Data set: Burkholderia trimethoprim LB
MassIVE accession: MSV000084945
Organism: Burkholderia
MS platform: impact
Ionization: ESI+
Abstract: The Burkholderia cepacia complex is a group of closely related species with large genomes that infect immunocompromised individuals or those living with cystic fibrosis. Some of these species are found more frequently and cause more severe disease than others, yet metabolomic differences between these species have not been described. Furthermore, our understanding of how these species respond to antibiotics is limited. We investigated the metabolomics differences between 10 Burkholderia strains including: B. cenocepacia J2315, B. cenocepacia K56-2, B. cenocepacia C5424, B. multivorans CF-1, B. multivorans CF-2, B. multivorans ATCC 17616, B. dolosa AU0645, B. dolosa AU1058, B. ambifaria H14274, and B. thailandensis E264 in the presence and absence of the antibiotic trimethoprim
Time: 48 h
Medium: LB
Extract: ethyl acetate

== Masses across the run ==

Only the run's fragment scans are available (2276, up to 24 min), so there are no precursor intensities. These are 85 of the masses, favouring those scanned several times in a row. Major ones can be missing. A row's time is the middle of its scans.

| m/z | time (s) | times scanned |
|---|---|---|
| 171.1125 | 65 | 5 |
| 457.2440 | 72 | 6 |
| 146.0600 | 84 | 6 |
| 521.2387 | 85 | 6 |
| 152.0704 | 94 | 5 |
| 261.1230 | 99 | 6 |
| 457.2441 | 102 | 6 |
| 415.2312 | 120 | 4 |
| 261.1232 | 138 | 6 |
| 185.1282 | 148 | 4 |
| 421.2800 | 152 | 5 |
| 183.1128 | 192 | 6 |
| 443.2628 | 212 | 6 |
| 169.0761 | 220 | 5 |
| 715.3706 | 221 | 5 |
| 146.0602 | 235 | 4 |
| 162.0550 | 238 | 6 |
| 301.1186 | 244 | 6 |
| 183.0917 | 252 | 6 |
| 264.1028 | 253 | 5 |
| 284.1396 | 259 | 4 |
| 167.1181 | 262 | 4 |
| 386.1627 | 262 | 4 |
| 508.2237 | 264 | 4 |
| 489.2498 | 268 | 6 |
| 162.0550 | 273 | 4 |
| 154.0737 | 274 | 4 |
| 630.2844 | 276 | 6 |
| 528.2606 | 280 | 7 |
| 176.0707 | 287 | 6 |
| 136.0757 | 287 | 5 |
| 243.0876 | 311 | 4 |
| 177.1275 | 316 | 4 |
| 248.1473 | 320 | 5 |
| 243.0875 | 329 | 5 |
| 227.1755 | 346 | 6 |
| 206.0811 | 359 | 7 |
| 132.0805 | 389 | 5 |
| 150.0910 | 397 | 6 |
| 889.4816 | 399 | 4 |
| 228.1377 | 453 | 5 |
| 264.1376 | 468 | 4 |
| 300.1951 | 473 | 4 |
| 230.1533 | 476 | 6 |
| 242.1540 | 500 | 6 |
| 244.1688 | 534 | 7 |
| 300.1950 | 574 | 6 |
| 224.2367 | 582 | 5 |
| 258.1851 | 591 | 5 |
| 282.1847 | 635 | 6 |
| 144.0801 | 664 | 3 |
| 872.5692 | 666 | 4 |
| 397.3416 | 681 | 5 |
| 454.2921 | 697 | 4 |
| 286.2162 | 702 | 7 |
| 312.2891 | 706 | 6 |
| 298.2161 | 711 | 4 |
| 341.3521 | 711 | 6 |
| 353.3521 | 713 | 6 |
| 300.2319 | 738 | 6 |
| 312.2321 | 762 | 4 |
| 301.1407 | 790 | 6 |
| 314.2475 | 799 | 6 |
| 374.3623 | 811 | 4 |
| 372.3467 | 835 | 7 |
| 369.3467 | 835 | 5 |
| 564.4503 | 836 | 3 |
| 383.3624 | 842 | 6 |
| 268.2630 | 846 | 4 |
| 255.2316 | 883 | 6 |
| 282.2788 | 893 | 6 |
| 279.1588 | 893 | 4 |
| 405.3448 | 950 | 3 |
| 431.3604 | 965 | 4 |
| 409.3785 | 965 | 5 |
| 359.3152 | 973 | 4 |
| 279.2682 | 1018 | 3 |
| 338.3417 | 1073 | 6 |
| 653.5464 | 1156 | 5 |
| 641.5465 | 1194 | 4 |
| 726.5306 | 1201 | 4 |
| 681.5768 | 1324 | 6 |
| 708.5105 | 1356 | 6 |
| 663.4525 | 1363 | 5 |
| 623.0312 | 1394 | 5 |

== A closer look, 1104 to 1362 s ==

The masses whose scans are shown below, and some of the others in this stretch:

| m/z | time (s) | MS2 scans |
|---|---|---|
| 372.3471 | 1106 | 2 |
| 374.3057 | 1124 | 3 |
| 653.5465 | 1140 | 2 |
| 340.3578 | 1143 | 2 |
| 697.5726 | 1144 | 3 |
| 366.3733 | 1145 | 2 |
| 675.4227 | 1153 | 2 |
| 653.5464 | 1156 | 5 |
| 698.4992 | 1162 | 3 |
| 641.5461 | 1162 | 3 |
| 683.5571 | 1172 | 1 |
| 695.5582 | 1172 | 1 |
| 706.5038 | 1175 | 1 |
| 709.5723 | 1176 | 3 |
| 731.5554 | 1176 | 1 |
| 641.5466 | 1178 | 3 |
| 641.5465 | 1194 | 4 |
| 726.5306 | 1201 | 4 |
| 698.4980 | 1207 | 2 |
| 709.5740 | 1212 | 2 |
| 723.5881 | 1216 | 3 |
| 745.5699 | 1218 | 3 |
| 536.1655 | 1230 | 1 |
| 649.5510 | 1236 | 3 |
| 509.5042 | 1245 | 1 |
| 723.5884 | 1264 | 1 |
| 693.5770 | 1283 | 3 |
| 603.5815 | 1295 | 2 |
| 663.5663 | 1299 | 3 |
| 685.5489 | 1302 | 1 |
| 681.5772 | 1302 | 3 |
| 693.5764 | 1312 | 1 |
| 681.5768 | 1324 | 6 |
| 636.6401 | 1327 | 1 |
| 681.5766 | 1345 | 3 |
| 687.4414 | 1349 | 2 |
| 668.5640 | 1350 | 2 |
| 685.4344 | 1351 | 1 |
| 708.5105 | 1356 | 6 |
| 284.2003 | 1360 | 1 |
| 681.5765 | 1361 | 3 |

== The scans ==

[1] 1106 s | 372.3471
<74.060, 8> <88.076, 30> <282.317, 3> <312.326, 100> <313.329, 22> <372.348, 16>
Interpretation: Likely formula C22H45NO3 ([M+H]+, ion C22H46NO3+). Estimated probability 0.96.
Annotated peaks:
- 74.060 C3H8NO+
- 88.076 C4H10NO+
- 312.326 C20H42NO+ (loss of C2H4O2)
- 372.348 C22H46NO3+ precursor

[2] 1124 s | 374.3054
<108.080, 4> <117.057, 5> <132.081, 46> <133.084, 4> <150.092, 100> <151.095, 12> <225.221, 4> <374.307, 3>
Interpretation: The ion is C24H40NO2+. Estimated probability 0.99.
Annotated peaks:
- 132.081 C9H10N+
- 150.092 C9H12NO+
- 225.221 C15H29O+ (loss of C9H11NO)
- 374.307 C24H40NO2+ precursor

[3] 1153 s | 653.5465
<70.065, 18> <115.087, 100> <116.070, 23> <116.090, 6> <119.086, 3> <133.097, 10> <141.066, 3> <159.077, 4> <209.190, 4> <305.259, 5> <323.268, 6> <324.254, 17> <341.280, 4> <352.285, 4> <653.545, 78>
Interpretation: Likely formula C38H72N2O6 ([M+H]+, ion C38H73N2O6+). Estimated probability 1.00. Likely class: Carboxylic acids and derivatives.
Possible structures for C38H72N2O6 [M+H]+ (probability):
- CCCCCCCCCCCC(CC(=O)NC(CCCN)C(=O)O)OC(=O)CC(O)CCCCCCCC1CC1CCCCCC (in silico): 0.10
- CCCCCCCCCCCC(CC(=O)NC(CCCN)C(=O)O)OC(=O)C(O)CCCCCCCCC1CC1CCCCCC (in silico): 0.05
- not listed: 0.85
Annotated peaks:
- 70.065 C4H8N+
- 115.087 C5H11N2O+
- 116.070 C5H10NO2+
- 133.097 C5H13N2O2+
- 159.077 C6H11N2O3+
- 305.259 C19H33N2O+
- 323.268 C19H35N2O2+
- 324.254 C19H34NO3+
- 341.280 C19H37N2O3+
- 653.545 C38H73N2O6+ precursor

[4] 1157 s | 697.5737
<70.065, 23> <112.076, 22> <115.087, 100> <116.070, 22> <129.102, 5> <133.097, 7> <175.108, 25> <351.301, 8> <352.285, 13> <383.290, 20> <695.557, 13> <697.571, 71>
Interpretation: Likely formula C40H76N2O7 ([M+H]+, ion C40H77N2O7+). Estimated probability 0.92. Likely class: Carboxylic acids and derivatives.
Annotated peaks:
- 70.065 C4H8N+
- 112.076 C6H10NO+
- 115.087 C5H11N2O+
- 116.070 C5H10NO2+
- 129.102 C6H13N2O+
- 133.097 C5H13N2O2+
- 175.108 C7H15N2O3+
- 351.301 C21H39N2O2+
- 352.285 C21H38NO3+
- 383.290 C21H39N2O4+
- 697.571 C40H77N2O7+ precursor

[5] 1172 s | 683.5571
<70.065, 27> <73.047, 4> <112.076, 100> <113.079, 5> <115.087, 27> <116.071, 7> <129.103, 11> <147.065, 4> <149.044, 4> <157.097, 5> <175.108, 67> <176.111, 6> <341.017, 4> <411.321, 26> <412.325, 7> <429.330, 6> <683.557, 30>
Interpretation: Likely formula C39H74N2O7 ([M+H]+, ion C39H75N2O7+). Estimated probability 0.80. Likely class: Carboxylic acids and derivatives.
Annotated peaks:
- 70.065 C4H8N+
- 112.076 C6H10NO+
- 115.087 C5H11N2O+
- 116.071 C5H10NO2+
- 129.103 C6H13N2O+
- 157.097 C7H13N2O2+
- 175.108 C7H15N2O3+
- 411.321 C23H43N2O4+
- 429.330 C23H45N2O5+
- 683.557 C39H75N2O7+ precursor

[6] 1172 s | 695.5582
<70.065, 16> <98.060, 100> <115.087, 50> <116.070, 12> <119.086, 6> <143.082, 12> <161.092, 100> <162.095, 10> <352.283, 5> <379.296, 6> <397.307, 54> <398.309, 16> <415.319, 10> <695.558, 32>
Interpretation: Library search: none. No confident formula. Fragments with one fitting formula: 119.086 C9H11+, 116.070 C5H10NO2+, 115.087 C5H11N2O+, 98.060 C5H8NO+, 70.065 C4H8N+. Often a marker: 70.065 (proline immonium); isomers are possible.

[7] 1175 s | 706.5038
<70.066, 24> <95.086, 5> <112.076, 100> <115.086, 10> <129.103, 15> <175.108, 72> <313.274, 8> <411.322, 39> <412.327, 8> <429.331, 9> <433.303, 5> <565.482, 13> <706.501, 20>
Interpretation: Best ion formula, uncertain: C37H73NO9P+. This scan alone may not settle the call. Estimated probability 0.66.
Annotated peaks:
- 70.066 C4H8N+
- 95.086 C7H11+
- 112.076 C6H10NO+
- 313.274 C19H37O3+
- 411.322 C21H48O5P+
- 565.482 C35H65O5+ (loss of C2H8NO4P)
- 706.501 C37H73NO9P+ precursor

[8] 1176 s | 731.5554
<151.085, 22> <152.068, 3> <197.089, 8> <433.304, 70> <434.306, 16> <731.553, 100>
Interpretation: Best ion formula, uncertain: C41H76N2NaO7+. Estimated probability 0.60.
Annotated peaks:
- 151.085 C6H12N2NaO+
- 152.068 C6H11NNaO2+
- 197.089 C7H14N2NaO3+
- 731.553 C41H76N2NaO7+ precursor

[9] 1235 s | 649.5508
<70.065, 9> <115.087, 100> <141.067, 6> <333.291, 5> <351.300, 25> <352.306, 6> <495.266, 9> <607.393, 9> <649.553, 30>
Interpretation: Likely formula C39H72N2O5 ([M+H]+, ion C39H73N2O5+). Estimated probability 0.92. Likely class: Carboxylic acids and derivatives.
Possible structures for C39H72N2O5 [M+H]+ (probability):
- CCCCCCC=CCCCCCCCCC(O)C(=O)OC(CCCCCCCCCCCCC)CC(=O)NC1CCCNC1=O: 0.48
- CCCCCC=CCC=CCCCCCCCC(=O)OC(CCCCCCCC)CCCCCCC(=O)NC(CCCN)C(=O)O: 0.06
- CCCCCCCCCCCCCC(CC(=O)NC1CCCN=C1O)OC(=O)CCCCCCCC=CCC(O)CCCCCC (in silico): 0.05
- not listed: 0.41
Annotated peaks:
- 70.065 C4H8N+
- 115.087 C5H11N2O+
- 333.291 C21H37N2O+
- 351.300 C21H39N2O2+
- 649.553 C39H73N2O5+ precursor

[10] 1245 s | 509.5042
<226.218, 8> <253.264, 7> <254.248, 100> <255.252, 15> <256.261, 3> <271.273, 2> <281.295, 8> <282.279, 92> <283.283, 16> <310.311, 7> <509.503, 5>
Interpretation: Likely formula C32H64N2O2 ([M+H]+, ion C32H65N2O2+). Estimated probability 0.95. Likely class: Fatty Acyls.
Possible structures for C32H64N2O2 [M+H]+ (probability):
- N-[2-(tetradecanoylamino)ethyl]hexadecanamide, CCCCCCCCCCCCCCCC(=O)NCCNC(=O)CCCCCCCCCCCCC: 0.50
- not listed: 0.50
Annotated peaks:
- 226.218 C14H28NO+
- 253.264 C16H33N2+
- 254.248 C16H32NO+
- 281.295 C18H37N2+
- 282.279 C18H36NO+
- 310.311 C20H40NO+ (loss of C12H25NO)
- 509.503 C32H65N2O2+ precursor

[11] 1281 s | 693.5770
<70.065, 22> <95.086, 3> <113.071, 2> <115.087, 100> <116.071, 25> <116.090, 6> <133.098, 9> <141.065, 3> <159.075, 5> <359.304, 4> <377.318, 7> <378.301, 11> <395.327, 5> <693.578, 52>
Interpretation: Likely formula C41H76N2O6 ([M+H]+, ion C41H77N2O6+). Estimated probability 0.95.
Annotated peaks:
- 70.065 C4H8N+
- 115.087 C5H11N2O+
- 116.071 C5H10NO2+
- 133.098 C5H13N2O2+
- 159.075 C6H11N2O3+
- 359.304 C23H39N2O+
- 377.318 C23H41N2O2+
- 378.301 C23H40NO3+
- 395.327 C23H43N2O3+
- 693.578 C41H77N2O6+ precursor

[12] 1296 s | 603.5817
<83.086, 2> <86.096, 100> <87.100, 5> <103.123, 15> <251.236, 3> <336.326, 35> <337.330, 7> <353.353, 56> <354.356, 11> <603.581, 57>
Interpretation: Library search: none. Tentative formulas, best first: C39H75N2O2+ 0.81. Top candidate: [M+H]+ of C39H74N2O2. If C39H75N2O2+: peaks explained: 353.353 C22H45N2O+, 336.326 C22H42NO+, 103.123 C5H15N2+, 86.096 C5H12N+.

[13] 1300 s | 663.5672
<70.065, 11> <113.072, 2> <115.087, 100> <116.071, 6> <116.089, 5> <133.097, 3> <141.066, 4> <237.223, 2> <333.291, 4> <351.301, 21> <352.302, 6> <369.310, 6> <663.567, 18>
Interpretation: Likely formula C40H74N2O5 ([M+H]+, ion C40H75N2O5+). Estimated probability 0.93.
Possible structures for C40H74N2O5 [M+H]+ (probability):
- CCCCCCCC=CCCCCCCCC(=O)OC(C=CCCCCCCCC)CCCCCCC(=O)NC(CCCN)C(=O)O: 0.08
- CCCCCC=CCC=CCCCCCCCC(=O)OC(CCCCCCCC)CCCCCCCC(=O)NC(CCCN)C(=O)O: 0.04
- CCCCCC=CCC=CCCCCCCCCCCCC(=O)OC(CCCCCC)CCCCCC(=O)NC(CCCN)C(=O)O: 0.03
- not listed: 0.85
Annotated peaks:
- 70.065 C4H8N+
- 115.087 C5H11N2O+
- 116.071 C5H10NO2+
- 351.301 C21H39N2O2+
- 369.310 C21H41N2O3+
- 663.567 C40H75N2O5+ precursor

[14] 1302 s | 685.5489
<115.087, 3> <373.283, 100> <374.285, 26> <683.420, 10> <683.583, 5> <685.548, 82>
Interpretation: Comes out with scan 13, and the two masses fit one molecule, C40H74N2O5, as [M+H]+ there and [M+Na]+ here. So this ion is probably C40H74N2NaO5+.
Possible structures for C40H74N2O5 [M+Na]+ (probability):
- Cepaciamide A, CCCCCCCCCCCCCC(CC(=O)NC1CCCNC1=O)OC(=O)C(O)CCC1CC1CCCCCCCCCCCC: 0.16
- CCCCCCCCCCCCCC(CC(=O)NC1CCCNC1=O)OC(=O)C(O)CCCCCCCCC1CC1CCCCCC: 0.11
- not listed: 0.73

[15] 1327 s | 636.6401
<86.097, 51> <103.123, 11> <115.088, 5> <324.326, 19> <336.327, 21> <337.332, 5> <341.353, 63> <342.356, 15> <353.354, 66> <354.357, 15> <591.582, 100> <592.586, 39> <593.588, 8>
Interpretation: Best ion formula, uncertain: C40H82N3O2+. Estimated probability 0.55.
Annotated peaks:
- 86.097 C5H12N+
- 103.123 C5H15N2+
- 115.088 C5H11N2O+
- 324.326 C21H42NO+
- 336.327 C22H42NO+
- 341.353 C21H45N2O+
- 353.354 C22H45N2O+
- 591.582 C38H75N2O2+ (loss of C2H7N)

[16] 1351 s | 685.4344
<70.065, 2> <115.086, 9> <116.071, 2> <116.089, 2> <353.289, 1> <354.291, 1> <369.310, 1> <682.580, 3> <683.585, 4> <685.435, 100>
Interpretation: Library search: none. No confident formula. Fragments with one fitting formula: 116.071 C5H10NO2+, 115.086 C5H11N2O+, 70.065 C4H8N+. Often a marker: 70.065 (proline immonium); isomers are possible.

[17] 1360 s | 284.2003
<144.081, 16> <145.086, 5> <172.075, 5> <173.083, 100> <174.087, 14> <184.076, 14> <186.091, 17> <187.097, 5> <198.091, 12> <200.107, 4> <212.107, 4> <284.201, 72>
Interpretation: [M+H]+ of C19H25NO; best candidate, uncertain: 3-methyl-2-[(E)-non-2-enyl]-1H-quinolin-4-one, CCCCCCC=CCc1[nH]c2ccccc2c(=O)c1C. Estimated probability 0.62. Likely class: Quinolines and derivatives.
Possible structures for C19H25NO [M+H]+ (probability):
- 3-methyl-2-[(E)-non-2-enyl]-1H-quinolin-4-one, CCCCCCC=CCc1[nH]c2ccccc2c(=O)c1C: 0.62
- 2-methyl-3-[(Z)-non-2-enyl]-1H-quinolin-4-one, CCCCCCC=CCc1c(C)[nH]c2ccccc2c1=O: 0.06
- not listed: 0.32
Annotated peaks:
- 144.081 C10H10N+ (loss of C9H16O)
- 172.075 C11H10NO+ (loss of C8H16)
- 173.083 C11H11NO+•
- 184.076 C12H10NO+ (loss of C7H16)
- 186.091 C12H12NO+ (loss of C7H14)
- 198.091 C13H12NO+ (loss of C6H14)
- 200.107 C13H14NO+ (loss of C6H12)
- 284.201 C19H26NO+ precursor

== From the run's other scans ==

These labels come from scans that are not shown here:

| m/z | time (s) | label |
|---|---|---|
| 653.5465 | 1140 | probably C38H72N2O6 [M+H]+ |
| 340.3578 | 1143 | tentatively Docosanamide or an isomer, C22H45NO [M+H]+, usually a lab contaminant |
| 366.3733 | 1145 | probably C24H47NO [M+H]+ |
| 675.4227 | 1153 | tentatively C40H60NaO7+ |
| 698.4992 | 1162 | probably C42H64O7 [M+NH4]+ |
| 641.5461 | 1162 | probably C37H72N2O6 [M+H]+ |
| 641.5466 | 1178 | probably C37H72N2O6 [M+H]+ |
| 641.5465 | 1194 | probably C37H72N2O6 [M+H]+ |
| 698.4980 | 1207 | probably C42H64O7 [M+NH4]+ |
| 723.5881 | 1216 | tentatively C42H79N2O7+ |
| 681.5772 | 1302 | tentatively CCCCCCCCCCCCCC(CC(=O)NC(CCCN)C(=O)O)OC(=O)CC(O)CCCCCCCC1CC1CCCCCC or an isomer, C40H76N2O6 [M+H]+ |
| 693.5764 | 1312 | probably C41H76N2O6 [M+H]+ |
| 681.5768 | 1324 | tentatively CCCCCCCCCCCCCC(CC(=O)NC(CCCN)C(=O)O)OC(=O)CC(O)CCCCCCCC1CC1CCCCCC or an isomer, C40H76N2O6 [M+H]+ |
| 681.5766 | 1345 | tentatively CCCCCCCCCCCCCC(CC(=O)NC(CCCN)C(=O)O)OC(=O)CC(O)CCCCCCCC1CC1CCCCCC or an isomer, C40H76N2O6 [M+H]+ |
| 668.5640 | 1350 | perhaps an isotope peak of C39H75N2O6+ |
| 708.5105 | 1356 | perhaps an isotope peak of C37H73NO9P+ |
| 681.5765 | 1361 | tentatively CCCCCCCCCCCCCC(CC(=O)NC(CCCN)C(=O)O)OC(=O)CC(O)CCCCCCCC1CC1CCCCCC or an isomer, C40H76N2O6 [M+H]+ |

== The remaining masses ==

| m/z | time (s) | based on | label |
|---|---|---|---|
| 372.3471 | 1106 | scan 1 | probably C22H45NO3 [M+H]+ |
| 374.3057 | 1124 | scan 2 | C24H40NO2+ |
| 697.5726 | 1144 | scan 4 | probably C40H76N2O7 [M+H]+ |
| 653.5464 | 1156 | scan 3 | probably C38H72N2O6 [M+H]+ |
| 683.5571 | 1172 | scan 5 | probably C39H74N2O7 [M+H]+ |
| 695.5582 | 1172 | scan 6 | unknown |
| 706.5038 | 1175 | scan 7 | tentatively C37H73NO9P+ |
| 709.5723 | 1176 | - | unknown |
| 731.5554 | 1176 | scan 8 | tentatively C41H76N2NaO7+ |
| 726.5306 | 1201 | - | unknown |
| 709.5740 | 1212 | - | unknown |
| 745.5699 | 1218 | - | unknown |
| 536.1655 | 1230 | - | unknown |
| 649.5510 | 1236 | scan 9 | probably C39H72N2O5 [M+H]+ |
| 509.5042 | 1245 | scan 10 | probably C32H64N2O2 [M+H]+ |
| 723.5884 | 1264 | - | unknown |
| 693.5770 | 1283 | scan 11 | probably C41H76N2O6 [M+H]+ |
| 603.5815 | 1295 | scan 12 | unknown |
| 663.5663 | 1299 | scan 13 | probably C40H74N2O5 [M+H]+ |
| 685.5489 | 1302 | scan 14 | C40H74N2NaO5+ |
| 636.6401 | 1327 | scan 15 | tentatively C40H82N3O2+ |
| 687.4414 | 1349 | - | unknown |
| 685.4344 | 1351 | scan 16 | unknown |
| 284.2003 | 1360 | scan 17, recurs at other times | tentatively 3-methyl-2-[(E)-non-2-enyl]-1H-quinolin-4-one, C19H25NO [M+H]+ (perhaps background, or a peak's tail) |